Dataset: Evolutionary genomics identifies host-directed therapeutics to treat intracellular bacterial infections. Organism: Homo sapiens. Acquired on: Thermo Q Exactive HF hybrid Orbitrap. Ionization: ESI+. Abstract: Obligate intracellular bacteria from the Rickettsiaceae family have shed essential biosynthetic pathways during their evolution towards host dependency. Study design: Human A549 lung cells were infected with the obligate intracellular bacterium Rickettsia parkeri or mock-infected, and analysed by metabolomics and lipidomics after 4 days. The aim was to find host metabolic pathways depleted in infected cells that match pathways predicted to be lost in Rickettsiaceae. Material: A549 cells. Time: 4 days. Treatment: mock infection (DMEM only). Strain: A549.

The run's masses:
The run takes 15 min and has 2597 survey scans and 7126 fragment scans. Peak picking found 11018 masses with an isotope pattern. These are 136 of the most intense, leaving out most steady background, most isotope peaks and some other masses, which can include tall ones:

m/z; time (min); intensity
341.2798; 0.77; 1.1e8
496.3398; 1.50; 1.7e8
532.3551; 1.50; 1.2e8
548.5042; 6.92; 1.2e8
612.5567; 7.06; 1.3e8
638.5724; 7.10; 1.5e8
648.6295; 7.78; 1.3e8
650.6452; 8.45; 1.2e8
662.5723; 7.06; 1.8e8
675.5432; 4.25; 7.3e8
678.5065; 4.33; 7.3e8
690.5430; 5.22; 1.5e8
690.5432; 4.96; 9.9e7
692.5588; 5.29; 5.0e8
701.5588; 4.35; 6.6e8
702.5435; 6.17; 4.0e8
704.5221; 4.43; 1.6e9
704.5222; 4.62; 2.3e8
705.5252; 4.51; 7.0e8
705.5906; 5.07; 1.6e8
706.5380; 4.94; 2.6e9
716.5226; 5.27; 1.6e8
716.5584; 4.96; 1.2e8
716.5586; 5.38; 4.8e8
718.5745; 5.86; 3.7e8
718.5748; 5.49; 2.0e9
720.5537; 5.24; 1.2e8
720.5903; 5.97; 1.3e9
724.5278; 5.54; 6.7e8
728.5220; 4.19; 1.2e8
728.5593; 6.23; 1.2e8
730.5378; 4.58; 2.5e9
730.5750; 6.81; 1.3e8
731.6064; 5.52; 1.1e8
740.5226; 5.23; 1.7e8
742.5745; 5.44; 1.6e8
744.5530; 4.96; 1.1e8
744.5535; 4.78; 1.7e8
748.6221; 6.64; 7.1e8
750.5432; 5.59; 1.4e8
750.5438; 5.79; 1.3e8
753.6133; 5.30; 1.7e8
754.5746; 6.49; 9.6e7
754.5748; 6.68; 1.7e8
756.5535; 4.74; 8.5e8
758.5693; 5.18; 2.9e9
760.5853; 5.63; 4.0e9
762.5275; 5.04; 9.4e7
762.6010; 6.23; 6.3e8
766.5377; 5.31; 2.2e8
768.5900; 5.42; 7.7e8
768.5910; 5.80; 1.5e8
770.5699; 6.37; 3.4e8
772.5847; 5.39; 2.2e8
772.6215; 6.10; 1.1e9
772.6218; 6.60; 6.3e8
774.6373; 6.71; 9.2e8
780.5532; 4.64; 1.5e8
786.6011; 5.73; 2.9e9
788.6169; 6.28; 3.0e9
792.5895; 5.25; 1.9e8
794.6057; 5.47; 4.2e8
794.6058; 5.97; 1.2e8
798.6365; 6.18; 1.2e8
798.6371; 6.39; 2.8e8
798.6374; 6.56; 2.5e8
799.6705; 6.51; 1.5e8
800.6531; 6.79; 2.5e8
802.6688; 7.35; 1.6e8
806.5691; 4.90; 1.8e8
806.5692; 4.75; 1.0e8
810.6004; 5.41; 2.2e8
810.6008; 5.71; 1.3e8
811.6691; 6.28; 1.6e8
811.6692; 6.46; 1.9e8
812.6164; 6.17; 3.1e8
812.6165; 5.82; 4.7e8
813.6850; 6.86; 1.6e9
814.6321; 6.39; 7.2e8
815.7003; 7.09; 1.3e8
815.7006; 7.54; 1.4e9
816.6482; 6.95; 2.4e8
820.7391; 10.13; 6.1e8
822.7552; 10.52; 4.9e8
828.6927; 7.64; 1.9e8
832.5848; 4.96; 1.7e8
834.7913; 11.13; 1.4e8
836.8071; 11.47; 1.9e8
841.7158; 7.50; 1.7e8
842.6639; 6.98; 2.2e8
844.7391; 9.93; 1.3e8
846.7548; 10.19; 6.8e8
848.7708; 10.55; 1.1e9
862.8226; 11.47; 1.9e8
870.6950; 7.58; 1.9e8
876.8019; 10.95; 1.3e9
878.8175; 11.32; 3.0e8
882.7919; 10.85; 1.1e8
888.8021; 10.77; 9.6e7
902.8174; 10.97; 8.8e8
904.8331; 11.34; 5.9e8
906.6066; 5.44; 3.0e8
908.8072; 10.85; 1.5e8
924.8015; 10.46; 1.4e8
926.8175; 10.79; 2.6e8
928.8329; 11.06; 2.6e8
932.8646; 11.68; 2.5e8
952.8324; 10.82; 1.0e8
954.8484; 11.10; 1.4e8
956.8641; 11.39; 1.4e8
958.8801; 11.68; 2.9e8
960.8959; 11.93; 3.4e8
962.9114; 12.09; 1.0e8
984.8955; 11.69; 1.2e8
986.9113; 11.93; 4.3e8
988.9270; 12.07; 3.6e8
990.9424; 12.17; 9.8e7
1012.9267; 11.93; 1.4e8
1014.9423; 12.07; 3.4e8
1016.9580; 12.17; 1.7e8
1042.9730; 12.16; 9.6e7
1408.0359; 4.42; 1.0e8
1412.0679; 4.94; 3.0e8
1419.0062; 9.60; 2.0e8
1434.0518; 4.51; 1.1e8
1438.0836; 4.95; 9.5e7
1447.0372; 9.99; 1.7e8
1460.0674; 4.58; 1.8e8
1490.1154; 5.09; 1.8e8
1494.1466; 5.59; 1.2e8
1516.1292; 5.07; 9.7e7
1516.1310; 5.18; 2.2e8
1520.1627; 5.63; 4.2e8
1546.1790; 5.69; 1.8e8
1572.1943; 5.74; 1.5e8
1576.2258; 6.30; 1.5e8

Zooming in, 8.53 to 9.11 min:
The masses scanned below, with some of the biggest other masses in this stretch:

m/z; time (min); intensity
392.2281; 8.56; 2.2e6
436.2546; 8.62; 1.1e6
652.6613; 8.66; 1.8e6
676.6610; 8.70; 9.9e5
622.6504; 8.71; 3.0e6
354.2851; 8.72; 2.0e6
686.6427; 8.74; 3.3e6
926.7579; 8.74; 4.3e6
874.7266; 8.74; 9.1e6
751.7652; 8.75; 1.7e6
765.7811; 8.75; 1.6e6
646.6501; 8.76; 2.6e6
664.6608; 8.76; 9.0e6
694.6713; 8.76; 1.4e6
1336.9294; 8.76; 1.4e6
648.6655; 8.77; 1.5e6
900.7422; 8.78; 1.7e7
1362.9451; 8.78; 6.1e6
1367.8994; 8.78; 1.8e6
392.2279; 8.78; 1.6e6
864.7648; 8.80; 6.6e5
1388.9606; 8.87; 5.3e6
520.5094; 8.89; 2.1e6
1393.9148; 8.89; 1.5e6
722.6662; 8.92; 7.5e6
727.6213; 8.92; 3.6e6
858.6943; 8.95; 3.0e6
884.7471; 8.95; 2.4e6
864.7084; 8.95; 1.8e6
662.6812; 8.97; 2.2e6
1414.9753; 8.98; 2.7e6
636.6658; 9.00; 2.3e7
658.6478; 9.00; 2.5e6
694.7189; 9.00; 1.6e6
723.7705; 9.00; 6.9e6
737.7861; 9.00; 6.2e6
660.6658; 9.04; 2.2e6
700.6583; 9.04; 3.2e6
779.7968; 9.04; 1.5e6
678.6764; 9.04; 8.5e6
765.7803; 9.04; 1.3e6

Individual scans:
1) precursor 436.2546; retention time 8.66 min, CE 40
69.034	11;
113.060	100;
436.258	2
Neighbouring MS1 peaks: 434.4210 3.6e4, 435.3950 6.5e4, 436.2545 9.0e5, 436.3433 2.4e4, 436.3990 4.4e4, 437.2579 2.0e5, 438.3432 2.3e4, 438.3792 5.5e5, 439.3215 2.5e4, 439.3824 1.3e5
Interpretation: Likely formula C20H34O9 ([M+NH4]+, ion C20H38NO9+). Confidence 0.98.
Peak assignments: 436.258 = C20H38NO9+ precursor; 113.060 = C6H9O2+; 69.034 = C4H5O+
Structure candidates for C20H34O9 [M+NH4]+, most likely first: C=C(C)C(=O)OCCOCCOCCOCCOCCOCCOC(=O)C(=C)C 0.56; none of these 0.44

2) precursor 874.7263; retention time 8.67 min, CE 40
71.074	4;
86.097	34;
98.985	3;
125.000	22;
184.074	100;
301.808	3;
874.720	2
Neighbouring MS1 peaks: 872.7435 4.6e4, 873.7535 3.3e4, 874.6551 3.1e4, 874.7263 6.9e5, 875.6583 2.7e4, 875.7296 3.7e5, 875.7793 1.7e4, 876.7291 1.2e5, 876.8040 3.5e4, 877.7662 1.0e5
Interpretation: Fragments are those of a phosphatidylcholine. Mass fits PC 42:0, C50H100NO8P, as [M+H]+.
Peak assignments: 184.074 = C5H15NO4P+; 125.000 = C2H6O4P+; 86.097 = C5H12N+

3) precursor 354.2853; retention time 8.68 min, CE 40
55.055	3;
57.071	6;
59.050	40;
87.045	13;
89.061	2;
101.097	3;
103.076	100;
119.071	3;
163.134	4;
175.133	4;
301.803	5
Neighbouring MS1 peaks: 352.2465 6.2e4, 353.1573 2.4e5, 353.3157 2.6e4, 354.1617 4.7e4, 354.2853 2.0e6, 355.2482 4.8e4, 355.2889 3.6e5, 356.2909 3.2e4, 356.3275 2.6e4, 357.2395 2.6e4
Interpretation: Likely formula C17H36O6 ([M+NH4]+, ion C17H40NO6+). Confidence 0.95. Class: Organooxygen compounds.
Peak assignments: 103.076 = C5H11O2+; 87.045 = C4H7O2+; 59.050 = C3H7O+; 57.071 = C4H9+
Structure candidates for C17H36O6 [M+NH4]+, most likely first: CCCCOCCOCCOCOCCOCCOCCCC 0.38; none of these 0.62

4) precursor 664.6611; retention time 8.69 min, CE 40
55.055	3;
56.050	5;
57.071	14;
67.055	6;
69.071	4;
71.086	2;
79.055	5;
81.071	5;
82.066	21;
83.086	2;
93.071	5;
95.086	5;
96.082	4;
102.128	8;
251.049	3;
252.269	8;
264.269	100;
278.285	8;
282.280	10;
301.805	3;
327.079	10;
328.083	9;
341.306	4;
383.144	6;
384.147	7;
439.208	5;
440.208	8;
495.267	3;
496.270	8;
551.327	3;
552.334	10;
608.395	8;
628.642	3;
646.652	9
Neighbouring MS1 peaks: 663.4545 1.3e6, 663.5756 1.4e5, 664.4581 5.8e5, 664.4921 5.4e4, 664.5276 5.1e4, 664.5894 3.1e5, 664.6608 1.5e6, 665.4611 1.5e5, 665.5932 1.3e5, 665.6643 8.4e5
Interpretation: The fragments point to ceramide: Cer 18:1;O2/25:0, C43H85NO3, [M+H]+. Double-bond positions are not determined.
Peak assignments: 646.652 = C43H84NO2+; 282.280 = C18H36NO+; 102.128 = C6H16N+; 95.086 = C7H11+; 93.071 = C7H9+; 82.066 = C5H8N+; 81.071 = C6H9+; 79.055 = C6H7+; 67.055 = C5H7+; 57.071 = C4H9+; 56.050 = C3H6N+

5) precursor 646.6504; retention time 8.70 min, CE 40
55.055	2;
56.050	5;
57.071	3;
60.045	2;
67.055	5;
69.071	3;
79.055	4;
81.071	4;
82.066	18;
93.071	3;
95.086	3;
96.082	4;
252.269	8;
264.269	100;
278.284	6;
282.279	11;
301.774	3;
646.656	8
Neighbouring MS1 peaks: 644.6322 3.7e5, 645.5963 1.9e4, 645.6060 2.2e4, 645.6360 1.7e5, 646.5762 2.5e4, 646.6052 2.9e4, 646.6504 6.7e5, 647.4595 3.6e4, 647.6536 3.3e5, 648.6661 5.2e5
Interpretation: Appears at about the same time as scan 4, and together they fit one molecule, C43H85NO3, as [M+H]+ there and [M+H-H2O]+ here. Cer 18:1;O2/25:0, C43H85NO3, [M+H-H2O]+; ceramide by its class-specific fragments.
Peak assignments: 646.656 = C43H84NO2+ precursor; 252.269 = C17H34N+; 82.066 = C5H8N+; 81.071 = C6H9+; 67.055 = C5H7+; 56.050 = C3H6N+

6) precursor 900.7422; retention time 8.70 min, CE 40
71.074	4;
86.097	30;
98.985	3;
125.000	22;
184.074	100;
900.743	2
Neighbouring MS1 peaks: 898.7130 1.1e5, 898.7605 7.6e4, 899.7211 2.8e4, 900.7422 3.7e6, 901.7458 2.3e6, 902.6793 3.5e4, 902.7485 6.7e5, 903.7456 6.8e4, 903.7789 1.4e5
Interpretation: PC 44:1, C52H102NO8P, [M+H]+; phosphatidylcholine by its class-specific fragments. Only the total of carbons and double bonds is known.
Peak assignments: 900.743 = C52H103NO8P+ precursor; 184.074 = C5H15NO4P+; 125.000 = C2H6O4P+; 86.097 = C5H12N+

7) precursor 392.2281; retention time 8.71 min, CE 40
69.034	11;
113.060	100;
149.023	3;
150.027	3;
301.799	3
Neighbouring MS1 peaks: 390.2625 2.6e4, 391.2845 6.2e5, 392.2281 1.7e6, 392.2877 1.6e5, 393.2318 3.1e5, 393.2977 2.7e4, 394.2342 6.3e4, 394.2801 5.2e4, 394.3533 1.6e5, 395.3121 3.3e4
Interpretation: Likely formula C18H30O8 ([M+NH4]+, ion C18H34NO8+). Confidence 0.98.
Peak assignments: 113.060 = C6H9O2+; 69.034 = C4H5O+
Structure candidates for C18H30O8 [M+NH4]+, most likely first: C=C(C)C(=O)OCCOCCOCCOCCOCCOC(=O)C(=C)C 0.53; none of these 0.47

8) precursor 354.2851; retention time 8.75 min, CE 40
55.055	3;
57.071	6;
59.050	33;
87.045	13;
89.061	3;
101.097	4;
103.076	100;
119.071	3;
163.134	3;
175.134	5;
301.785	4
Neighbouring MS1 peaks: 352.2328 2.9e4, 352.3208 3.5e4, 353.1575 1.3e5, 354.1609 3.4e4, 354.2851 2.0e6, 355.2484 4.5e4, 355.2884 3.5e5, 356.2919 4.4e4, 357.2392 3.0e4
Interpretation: Likely formula C17H36O6 ([M+NH4]+, ion C17H40NO6+). Confidence 0.95.
Peak assignments: 175.134 = C9H19O3+; 103.076 = C5H11O2+; 87.045 = C4H7O2+; 59.050 = C3H7O+; 57.071 = C4H9+
Structure candidates for C17H36O6 [M+NH4]+, most likely first: CCCCOCCOCCOCOCCOCCOCCCC 0.38; none of these 0.62

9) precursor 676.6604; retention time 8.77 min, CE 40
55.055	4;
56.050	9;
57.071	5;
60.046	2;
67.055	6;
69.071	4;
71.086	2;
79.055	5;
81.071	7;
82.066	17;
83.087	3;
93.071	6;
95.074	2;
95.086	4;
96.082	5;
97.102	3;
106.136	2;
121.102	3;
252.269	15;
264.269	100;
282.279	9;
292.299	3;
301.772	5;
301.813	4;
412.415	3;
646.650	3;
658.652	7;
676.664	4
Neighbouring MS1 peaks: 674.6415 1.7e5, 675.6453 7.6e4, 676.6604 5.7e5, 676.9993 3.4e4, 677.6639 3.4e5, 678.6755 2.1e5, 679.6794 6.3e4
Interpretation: Fragments are those of a ceramide. Mass fits Cer 18:1;O2/26:1, C44H85NO3, as [M+H]+.
Peak assignments: 676.664 = C44H86NO3+ precursor; 658.652 = C44H84NO2+; 252.269 = C17H34N+; 96.082 = C6H10N+; 95.086 = C7H11+; 93.071 = C7H9+; 82.066 = C5H8N+; 81.071 = C6H9+; 79.055 = C6H7+; 69.071 = C5H9+; 67.055 = C5H7+; 57.071 = C4H9+; 56.050 = C3H6N+; 55.055 = C4H7+

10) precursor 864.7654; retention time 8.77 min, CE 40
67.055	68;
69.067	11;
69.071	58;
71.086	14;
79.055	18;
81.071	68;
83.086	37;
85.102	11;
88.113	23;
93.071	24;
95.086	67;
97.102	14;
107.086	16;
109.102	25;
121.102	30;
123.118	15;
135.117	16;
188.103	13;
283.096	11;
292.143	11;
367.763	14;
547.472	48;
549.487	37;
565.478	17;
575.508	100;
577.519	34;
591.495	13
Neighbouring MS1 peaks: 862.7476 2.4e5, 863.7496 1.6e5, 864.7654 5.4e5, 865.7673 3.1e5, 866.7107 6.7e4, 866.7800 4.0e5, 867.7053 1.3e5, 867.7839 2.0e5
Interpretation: The ion is C53H102NO7+. Confidence 0.92.
Peak assignments: 575.508 = C37H67O4+; 135.117 = C10H15+; 123.118 = C9H15+; 121.102 = C9H13+; 109.102 = C8H13+; 107.086 = C8H11+; 97.102 = C7H13+; 95.086 = C7H11+; 93.071 = C7H9+; 85.102 = C6H13+; 83.086 = C6H11+; 81.071 = C6H9+; 79.055 = C6H7+; 71.086 = C5H11+; 69.071 = C5H9+; 67.055 = C5H7+

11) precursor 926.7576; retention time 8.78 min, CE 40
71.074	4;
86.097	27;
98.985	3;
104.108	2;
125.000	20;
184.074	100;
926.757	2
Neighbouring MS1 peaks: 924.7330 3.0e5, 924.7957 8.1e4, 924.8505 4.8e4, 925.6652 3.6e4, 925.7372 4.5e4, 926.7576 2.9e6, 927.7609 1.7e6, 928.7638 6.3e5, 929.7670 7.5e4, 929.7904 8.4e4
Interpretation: phosphatidylcholine; PC 46:2; C54H104NO8P; [M+H]+.
Peak assignments: 926.757 = C54H105NO8P+ precursor; 184.074 = C5H15NO4P+; 125.000 = C2H6O4P+; 86.097 = C5H12N+

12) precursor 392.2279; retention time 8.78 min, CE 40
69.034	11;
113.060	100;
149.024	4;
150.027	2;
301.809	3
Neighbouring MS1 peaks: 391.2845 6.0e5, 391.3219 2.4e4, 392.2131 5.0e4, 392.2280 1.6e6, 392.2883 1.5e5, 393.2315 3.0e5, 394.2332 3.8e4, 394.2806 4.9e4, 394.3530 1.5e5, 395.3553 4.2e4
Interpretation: Likely formula C18H30O8 ([M+NH4]+, ion C18H34NO8+). Confidence 0.98.
Peak assignments: 113.060 = C6H9O2+; 69.034 = C4H5O+
Structure candidates for C18H30O8 [M+NH4]+, most likely first: C=C(C)C(=O)OCCOCCOCCOCCOCCOC(=O)C(=C)C 0.53; none of these 0.47

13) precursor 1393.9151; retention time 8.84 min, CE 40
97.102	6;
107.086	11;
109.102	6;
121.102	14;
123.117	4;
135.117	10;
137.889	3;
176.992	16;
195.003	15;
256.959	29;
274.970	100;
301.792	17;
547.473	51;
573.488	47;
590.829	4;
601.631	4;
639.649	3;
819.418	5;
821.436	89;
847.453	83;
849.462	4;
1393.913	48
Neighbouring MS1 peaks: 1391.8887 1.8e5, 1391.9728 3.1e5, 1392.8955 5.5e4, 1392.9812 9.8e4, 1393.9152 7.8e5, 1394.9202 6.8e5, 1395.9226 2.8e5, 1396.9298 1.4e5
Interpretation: A weak lead: CL 66:5, C75H136O17P2, [M+Na]+. Much of the strong signal is not assigned to this ion.

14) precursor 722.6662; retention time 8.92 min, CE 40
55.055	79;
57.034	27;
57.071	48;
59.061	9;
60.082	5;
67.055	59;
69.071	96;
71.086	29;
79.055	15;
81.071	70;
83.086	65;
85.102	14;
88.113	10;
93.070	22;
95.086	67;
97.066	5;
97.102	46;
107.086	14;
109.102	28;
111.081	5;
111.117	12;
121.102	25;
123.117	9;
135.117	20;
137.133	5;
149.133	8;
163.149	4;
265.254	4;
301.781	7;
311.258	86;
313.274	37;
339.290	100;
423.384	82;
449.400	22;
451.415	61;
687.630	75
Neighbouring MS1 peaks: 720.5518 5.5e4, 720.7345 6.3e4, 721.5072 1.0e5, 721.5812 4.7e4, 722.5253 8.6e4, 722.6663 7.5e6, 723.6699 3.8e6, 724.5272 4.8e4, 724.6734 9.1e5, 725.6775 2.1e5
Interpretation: DG 42:2, C45H84O5, [M+NH4]+; diacylglycerol by its class-specific fragments.
Peak assignments: 149.133 = C11H17+; 137.133 = C10H17+; 135.117 = C10H15+; 123.117 = C9H15+; 121.102 = C9H13+; 111.117 = C8H15+; 111.081 = C7H11O+; 109.102 = C8H13+; 107.086 = C8H11+; 97.102 = C7H13+; 97.066 = C6H9O+; 95.086 = C7H11+; 93.070 = C7H9+; 88.113 = C5H14N+; 85.102 = C6H13+; 83.086 = C6H11+; 81.071 = C6H9+; 79.055 = C6H7+; 71.086 = C5H11+; 69.071 = C5H9+; 67.055 = C5H7+; 57.071 = C4H9+; 57.034 = C3H5O+; 55.055 = C4H7+

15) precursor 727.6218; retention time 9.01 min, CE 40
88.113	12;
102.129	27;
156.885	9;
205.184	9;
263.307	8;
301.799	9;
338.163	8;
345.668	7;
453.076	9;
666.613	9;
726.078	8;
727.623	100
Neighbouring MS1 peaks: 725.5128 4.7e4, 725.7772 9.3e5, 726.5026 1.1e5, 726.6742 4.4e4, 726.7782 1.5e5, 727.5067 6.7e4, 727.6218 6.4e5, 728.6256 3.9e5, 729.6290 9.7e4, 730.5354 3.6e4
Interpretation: Elutes with scan 14, and the two masses fit one molecule, C45H84O5, as [M+NH4]+ there and [M+Na]+ here. That would make the ion C45H84NaO5+.

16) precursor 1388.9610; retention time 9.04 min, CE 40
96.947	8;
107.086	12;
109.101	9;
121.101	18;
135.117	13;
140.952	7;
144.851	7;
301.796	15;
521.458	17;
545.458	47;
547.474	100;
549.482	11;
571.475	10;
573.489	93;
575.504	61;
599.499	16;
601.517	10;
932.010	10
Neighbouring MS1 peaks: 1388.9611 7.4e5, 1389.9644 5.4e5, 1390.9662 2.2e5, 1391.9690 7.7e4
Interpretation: This mass peaks at the same time as that of scan 13, and together they fit one molecule, C75H136O17P2, as [M+Na]+ there and [M+NH4]+ here. The ion is then C75H140NO17P2+.

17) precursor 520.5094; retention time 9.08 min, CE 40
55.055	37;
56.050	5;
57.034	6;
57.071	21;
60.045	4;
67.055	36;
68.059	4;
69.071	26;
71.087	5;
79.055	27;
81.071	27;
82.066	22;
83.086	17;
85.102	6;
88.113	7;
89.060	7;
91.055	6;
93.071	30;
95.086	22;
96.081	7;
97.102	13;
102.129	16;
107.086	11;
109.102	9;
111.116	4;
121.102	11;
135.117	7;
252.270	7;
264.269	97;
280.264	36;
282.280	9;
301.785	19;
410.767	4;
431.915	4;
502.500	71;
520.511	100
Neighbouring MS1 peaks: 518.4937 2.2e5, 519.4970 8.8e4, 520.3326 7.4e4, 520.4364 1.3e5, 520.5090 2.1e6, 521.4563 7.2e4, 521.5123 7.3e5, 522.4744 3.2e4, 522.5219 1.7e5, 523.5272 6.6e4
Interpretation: The ion is C34H66NO2+. Confidence 0.99.
Peak assignments: 520.511 = C34H66NO2+ precursor; 282.280 = C18H36NO+; 252.270 = C17H34N+; 135.117 = C10H15+; 121.102 = C9H13+; 109.102 = C8H13+; 107.086 = C8H11+; 102.129 = C6H16N+; 97.102 = C7H13+; 96.081 = C6H10N+; 95.086 = C7H11+; 93.071 = C7H9+; 91.055 = C7H7+; 88.113 = C5H14N+; 85.102 = C6H13+; 83.086 = C6H11+; 82.066 = C5H8N+; 81.071 = C6H9+; 79.055 = C6H7+; 71.087 = C5H11+; 69.071 = C5H9+; 67.055 = C5H7+; 60.045 = C2H6NO+; 57.071 = C4H9+; 57.034 = C3H5O+; 56.050 = C3H6N+; 55.055 = C4H7+

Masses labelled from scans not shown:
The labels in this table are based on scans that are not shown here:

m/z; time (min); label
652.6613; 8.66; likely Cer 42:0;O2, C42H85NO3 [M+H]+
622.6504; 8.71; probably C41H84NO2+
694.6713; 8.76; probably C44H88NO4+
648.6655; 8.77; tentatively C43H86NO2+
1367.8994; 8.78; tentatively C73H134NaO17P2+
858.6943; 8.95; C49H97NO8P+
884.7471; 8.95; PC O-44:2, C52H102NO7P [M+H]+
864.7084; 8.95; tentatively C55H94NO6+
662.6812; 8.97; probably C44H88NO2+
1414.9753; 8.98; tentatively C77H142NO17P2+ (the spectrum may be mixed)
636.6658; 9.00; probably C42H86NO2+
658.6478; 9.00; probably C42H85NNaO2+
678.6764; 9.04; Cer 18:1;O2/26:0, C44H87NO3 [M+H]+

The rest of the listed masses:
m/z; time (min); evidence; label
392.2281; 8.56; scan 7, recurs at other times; probably C18H30O8 [M+NH4]+ (perhaps background, or a peak's tail)
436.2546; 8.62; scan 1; probably C20H34O9 [M+NH4]+
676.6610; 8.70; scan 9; Cer 18:1;O2/26:1, C44H85NO3 [M+H]+
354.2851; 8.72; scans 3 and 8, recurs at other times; probably C17H36O6 [M+NH4]+ (perhaps background, or a peak's tail)
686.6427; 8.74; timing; probably [M+Na]+ of the molecule that gives 664.6608 (Cer 18:1;O2/25:0)
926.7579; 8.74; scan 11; PC 46:2, C54H104NO8P [M+H]+
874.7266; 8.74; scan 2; PC 42:0, C50H100NO8P [M+H]+
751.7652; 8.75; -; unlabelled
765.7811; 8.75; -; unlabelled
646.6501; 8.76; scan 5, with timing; probably [M+H-H2O]+ of the molecule that gives 664.6608 (Cer 18:1;O2/25:0)
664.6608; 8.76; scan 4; Cer 18:1;O2/25:0, C43H85NO3 [M+H]+
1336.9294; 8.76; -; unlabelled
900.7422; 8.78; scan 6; PC 44:1, C52H102NO8P [M+H]+
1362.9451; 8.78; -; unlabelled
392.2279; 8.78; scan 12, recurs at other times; probably C18H30O8 [M+NH4]+ (perhaps background, or a peak's tail)
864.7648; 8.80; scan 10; C53H102NO7+
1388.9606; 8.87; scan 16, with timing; probably [M+NH4]+ of the molecule that gives 1393.9148 (tentatively CL 66:5)
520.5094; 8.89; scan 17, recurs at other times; C34H66NO2+ (perhaps background, or a peak's tail)
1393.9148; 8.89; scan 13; tentatively CL 66:5, C75H136O17P2 [M+Na]+ (the spectrum may be mixed)
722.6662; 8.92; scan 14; DG 42:2, C45H84O5 [M+NH4]+
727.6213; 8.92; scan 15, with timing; probably [M+Na]+ of the molecule that gives 722.6662 (DG 42:2)
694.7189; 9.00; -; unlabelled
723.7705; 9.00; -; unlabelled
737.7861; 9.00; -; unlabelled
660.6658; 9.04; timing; probably [M+H-H2O]+ of the molecule that gives 678.6764 (Cer 18:1;O2/26:0)
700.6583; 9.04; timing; probably [M+Na]+ of the molecule that gives 678.6764 (Cer 18:1;O2/26:0)
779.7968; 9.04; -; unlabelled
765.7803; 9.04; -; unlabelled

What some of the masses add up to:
- At 8.76 min, 3 masses probably come from one molecule, Cer 18:1;O2/25:0 (C43H85NO3): 664.6608 [M+H]+, 686.6427 [M+Na]+ and 646.6501 [M+H-H2O]+.
- At 8.89 min, 2 masses probably come from one molecule, tentatively CL 66:5 (C75H136O17P2): 1393.9148 [M+Na]+ and 1388.9606 [M+NH4]+.
- At 8.92 min, 2 masses probably come from one molecule, DG 42:2 (C45H84O5): 722.6662 [M+NH4]+ and 727.6213 [M+Na]+.
- At 9.04 min, 3 masses probably come from one molecule, Cer 18:1;O2/26:0 (C44H87NO3): 678.6764 [M+H]+, 700.6583 [M+Na]+ and 660.6658 [M+H-H2O]+.